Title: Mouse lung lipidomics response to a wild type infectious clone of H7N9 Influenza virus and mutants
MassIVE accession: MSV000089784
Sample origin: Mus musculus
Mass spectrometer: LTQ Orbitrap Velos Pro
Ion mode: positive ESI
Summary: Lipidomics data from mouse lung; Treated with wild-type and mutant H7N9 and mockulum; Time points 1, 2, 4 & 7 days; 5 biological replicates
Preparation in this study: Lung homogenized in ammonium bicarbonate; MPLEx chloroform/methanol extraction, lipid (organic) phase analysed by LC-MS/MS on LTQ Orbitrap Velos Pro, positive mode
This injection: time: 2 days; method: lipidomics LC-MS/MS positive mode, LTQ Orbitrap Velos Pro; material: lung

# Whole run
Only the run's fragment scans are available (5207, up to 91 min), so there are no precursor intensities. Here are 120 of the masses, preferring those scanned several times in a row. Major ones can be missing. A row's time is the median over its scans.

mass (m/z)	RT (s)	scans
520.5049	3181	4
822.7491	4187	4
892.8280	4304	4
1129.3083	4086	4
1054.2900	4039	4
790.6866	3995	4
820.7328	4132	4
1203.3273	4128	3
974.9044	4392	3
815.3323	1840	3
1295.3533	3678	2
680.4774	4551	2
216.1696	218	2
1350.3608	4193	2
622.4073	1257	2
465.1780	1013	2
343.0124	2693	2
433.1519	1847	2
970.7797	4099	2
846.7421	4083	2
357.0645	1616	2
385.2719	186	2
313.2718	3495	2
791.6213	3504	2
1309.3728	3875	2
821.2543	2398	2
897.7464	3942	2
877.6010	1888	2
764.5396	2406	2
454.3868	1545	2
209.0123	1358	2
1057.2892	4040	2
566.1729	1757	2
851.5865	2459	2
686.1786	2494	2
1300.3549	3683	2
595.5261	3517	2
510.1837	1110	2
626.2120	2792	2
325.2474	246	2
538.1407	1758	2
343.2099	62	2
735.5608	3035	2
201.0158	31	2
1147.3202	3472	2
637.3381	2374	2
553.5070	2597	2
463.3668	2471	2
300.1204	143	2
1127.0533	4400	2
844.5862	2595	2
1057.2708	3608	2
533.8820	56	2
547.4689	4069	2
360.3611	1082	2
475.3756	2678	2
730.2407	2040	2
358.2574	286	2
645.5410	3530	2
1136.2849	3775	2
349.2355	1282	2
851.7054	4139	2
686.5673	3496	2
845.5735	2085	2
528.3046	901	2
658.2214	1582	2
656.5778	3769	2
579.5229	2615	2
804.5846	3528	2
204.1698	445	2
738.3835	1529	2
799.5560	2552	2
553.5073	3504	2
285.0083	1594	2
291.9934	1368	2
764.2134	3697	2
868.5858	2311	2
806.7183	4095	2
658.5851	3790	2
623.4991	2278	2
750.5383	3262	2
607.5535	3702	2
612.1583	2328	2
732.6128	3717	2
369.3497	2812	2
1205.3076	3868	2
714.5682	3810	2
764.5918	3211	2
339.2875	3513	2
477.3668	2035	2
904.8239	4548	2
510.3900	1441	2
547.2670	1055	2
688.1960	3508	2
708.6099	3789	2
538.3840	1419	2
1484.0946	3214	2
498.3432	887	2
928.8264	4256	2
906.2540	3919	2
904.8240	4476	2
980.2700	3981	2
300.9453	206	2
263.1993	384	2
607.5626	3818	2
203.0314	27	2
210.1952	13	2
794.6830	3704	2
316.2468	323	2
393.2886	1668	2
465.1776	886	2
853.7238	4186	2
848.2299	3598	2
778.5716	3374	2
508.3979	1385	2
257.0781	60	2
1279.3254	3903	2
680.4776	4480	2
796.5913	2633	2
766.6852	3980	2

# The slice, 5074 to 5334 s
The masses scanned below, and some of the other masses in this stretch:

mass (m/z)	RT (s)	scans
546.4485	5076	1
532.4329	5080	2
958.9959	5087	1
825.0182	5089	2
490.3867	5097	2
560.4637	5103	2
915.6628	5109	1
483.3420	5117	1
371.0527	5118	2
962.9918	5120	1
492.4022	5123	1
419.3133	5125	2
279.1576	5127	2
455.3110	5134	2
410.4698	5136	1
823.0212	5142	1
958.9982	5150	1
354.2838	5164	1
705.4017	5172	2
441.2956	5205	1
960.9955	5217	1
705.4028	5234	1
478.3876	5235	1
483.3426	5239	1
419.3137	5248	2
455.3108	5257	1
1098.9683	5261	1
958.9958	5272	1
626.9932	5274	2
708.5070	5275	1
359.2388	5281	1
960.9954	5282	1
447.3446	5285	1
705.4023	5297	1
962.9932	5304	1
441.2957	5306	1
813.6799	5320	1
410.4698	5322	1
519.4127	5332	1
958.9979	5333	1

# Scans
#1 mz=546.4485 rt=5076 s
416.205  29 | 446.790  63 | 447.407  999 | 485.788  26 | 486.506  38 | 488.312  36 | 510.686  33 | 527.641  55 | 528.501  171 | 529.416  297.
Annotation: Best ion formula, uncertain: C34H60NO4+. Estimated probability 0.55.
Peak assignments: 447.407: C29H53NO2+•

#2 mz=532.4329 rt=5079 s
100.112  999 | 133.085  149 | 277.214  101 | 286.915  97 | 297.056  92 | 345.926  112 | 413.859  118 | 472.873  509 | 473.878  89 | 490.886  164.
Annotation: Best ion formula, uncertain: C33H58NO4+. This scan alone may not settle the call. Estimated probability 0.74.
Peak assignments: 100.112: C6H14N+; 277.214: C18H29O2+

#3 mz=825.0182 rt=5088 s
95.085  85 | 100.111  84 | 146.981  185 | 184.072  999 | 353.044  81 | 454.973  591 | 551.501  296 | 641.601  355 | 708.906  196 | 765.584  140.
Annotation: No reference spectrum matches. Formula: undetermined. Fragments with one fitting formula: 100.111 C6H14N+, 95.085 C7H11+.

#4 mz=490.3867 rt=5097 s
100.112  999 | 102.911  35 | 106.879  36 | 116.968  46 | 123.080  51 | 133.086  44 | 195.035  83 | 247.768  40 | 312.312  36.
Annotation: Best ion formula, uncertain: C30H52NO4+. This scan alone may not settle the call. Estimated probability 0.80.
Peak assignments: 100.112: C6H14N+; 123.080: C8H11O+

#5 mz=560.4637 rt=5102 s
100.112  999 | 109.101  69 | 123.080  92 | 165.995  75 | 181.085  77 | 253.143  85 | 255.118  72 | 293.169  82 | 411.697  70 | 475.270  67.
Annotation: Best ion formula, uncertain: C35H62NO4+. This scan alone may not settle the call. Estimated probability 0.75.
Peak assignments: 100.112: C6H14N+; 109.101: C8H13+; 123.080: C8H11O+; 181.085: C10H13O3+; 253.143: C14H21O4+

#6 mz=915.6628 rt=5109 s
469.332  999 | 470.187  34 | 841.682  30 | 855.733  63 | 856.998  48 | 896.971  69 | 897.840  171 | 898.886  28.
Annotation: Best ion formula, uncertain: C56H92NaO8+. Estimated probability 0.54.
Peak assignments: 469.332: C30H45O4+

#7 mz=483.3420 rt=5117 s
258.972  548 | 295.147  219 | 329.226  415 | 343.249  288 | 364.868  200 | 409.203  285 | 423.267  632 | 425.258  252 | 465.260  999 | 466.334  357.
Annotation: Best ion formula, uncertain: C29H48NaO4+. Another ion of the same compound would help confirm this.

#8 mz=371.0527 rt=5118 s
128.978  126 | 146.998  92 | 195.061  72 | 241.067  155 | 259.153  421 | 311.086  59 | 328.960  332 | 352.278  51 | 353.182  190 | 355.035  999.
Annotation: Reads as metal adduct ion. This scan alone may not settle the call. Estimated probability 0.72.

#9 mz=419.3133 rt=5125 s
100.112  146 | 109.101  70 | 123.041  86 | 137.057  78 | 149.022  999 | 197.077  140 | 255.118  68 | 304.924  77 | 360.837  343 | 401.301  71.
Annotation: [M+H]+ of C26H42O4; a weak lead is Diisononyl phthalate, CC(C)CCCCCCOC(=O)c1ccccc1C(=O)OCCCCCCC(C)C or something close to it. Estimated probability 0.55.
Candidates for C26H42O4 [M+H]+, with the chance of each: Diisononyl phthalate, CC(C)CCCCCCOC(=O)c1ccccc1C(=O)OCCCCCCC(C)C, p=0.50; other, p=0.50
Peak assignments: 109.101: C8H13+; 149.022: C8H5O3+; 401.301: C26H41O3+

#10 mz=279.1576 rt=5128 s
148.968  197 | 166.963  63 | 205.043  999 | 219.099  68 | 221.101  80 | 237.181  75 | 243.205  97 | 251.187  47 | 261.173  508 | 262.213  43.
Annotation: Composition C16H23O4+; not identified further. This scan alone may not settle the call. Some main peaks are unassigned, so the spectrum may be mixed.

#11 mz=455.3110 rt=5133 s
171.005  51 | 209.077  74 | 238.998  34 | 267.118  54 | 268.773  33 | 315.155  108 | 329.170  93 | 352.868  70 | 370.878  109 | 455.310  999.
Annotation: Best ion formula, uncertain: C27H44NaO4+.

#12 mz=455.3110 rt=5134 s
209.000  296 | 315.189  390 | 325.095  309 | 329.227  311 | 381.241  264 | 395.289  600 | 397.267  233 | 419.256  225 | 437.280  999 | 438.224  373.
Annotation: Best ion formula, uncertain: C27H44NaO4+. This scan alone may not settle the call.

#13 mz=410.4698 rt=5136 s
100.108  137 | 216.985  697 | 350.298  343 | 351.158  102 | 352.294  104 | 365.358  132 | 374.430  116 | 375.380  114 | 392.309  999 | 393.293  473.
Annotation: Best ion formula, uncertain: C28H60N+. Some main peaks are unassigned, so the spectrum may be mixed.

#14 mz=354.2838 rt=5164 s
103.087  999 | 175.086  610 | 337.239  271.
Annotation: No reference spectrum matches. Formula candidates: C18H36N5O2+ 0.18. Fragments with one fitting formula: 103.087 C4H11N2O+.

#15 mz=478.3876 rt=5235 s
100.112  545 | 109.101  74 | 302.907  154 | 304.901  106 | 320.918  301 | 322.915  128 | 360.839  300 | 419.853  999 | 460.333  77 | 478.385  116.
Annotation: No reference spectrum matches. Formula: undetermined. Fragments with one fitting formula: 109.101 C8H13+, 100.112 C6H14N+.

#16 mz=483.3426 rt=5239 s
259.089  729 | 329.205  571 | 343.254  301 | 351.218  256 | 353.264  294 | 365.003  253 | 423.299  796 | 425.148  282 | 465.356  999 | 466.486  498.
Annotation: Best ion formula, uncertain: C29H48NaO4+. Another ion of the same compound would help confirm this.

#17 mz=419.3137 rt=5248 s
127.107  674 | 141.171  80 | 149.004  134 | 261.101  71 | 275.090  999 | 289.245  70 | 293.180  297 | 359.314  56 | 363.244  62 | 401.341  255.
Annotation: Best ion formula, uncertain: C26H43O4+. Some main peaks are unassigned, so the spectrum may be mixed.

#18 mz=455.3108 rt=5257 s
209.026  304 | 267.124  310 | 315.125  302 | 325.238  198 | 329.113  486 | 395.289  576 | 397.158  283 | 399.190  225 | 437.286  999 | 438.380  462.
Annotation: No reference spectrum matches. Formula: undetermined. Precursor loses C2H4O2 to 395.289.

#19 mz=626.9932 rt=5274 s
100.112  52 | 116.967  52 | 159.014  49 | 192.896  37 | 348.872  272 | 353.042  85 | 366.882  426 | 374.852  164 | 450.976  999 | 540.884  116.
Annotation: Reads as inorganic or metal-containing ion. Estimated probability 0.80.

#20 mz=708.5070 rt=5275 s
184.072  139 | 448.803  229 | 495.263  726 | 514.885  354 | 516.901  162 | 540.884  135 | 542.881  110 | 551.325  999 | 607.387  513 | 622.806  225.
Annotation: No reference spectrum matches. Formula candidates: C44H71NO4P+ 0.12.

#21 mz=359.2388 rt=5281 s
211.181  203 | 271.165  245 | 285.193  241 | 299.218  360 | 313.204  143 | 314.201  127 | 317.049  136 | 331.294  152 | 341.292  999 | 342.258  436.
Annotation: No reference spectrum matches. Formula: undetermined. Precursor loses C2H4O2 to 299.218.

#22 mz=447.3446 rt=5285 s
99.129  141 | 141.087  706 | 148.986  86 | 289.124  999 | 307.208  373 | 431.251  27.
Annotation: Best ion formula, uncertain: C28H47O4+. Some main peaks are unassigned, so the spectrum may be mixed.

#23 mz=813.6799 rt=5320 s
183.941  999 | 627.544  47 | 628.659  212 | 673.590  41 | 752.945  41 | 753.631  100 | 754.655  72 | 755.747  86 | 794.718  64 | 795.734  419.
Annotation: Best ion formula, uncertain: C47H94N2O6P+. Some main peaks are unassigned, so the spectrum may be mixed.

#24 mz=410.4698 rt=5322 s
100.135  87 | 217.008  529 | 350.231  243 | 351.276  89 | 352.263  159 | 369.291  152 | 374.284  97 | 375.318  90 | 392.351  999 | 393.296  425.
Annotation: Best ion formula, uncertain: C28H60N+.

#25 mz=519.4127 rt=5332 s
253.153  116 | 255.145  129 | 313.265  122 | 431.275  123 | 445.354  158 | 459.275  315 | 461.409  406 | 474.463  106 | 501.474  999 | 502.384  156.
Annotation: Best ion formula, uncertain: C31H55N2O4+. This scan alone may not settle the call.

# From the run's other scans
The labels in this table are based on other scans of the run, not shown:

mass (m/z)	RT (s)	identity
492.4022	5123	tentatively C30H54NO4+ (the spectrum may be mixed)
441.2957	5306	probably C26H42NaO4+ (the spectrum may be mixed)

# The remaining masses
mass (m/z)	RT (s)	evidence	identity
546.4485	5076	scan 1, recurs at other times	tentatively C34H60NO4+ (perhaps background, or a peak's tail)
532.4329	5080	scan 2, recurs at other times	tentatively C33H58NO4+ (perhaps background, or a peak's tail)
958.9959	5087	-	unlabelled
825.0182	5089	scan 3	unlabelled
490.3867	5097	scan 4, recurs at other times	tentatively C30H52NO4+ (perhaps background, or a peak's tail)
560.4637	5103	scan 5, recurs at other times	tentatively C35H62NO4+ (perhaps background, or a peak's tail)
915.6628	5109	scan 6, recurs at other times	tentatively C56H92NaO8+ (perhaps background, or a peak's tail)
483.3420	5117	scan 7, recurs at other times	tentatively C29H48NaO4+ (perhaps background, or a peak's tail)
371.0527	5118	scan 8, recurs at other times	probably a metal adduct ion (perhaps background, or a peak's tail)
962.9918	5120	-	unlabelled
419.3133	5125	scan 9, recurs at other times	tentatively Diisononyl phthalate or an isomer, C26H42O4 [M+H]+, usually a lab contaminant (perhaps background, or a peak's tail)
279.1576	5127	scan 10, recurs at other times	probably C16H23O4+ (the spectrum may be mixed) (perhaps background, or a peak's tail)
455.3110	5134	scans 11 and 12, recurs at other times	tentatively C27H44NaO4+ (perhaps background, or a peak's tail)
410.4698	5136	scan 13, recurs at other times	tentatively C28H60N+ (the spectrum may be mixed) (perhaps background, or a peak's tail)
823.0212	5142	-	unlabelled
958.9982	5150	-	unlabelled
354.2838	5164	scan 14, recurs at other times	unlabelled (perhaps background, or a peak's tail)
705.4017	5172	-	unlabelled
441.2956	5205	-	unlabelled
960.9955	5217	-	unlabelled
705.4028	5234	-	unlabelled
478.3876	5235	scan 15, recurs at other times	unlabelled (perhaps background, or a peak's tail)
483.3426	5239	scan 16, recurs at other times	tentatively C29H48NaO4+ (perhaps background, or a peak's tail)
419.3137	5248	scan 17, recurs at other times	tentatively C26H43O4+ (the spectrum may be mixed) (perhaps background, or a peak's tail)
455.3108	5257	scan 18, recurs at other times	unlabelled (perhaps background, or a peak's tail)
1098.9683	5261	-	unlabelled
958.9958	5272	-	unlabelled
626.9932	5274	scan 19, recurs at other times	probably an inorganic or metal-containing ion (perhaps background, or a peak's tail)
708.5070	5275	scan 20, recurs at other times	unlabelled (perhaps background, or a peak's tail)
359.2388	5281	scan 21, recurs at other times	unlabelled (perhaps background, or a peak's tail)
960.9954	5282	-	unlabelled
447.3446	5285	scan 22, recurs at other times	tentatively C28H47O4+ (the spectrum may be mixed) (perhaps background, or a peak's tail)
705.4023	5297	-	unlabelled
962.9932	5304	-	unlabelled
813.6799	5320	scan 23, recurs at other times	tentatively C47H94N2O6P+ (the spectrum may be mixed) (perhaps background, or a peak's tail)
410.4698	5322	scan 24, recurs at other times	tentatively C28H60N+ (perhaps background, or a peak's tail)
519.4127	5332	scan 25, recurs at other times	tentatively C31H55N2O4+ (perhaps background, or a peak's tail)
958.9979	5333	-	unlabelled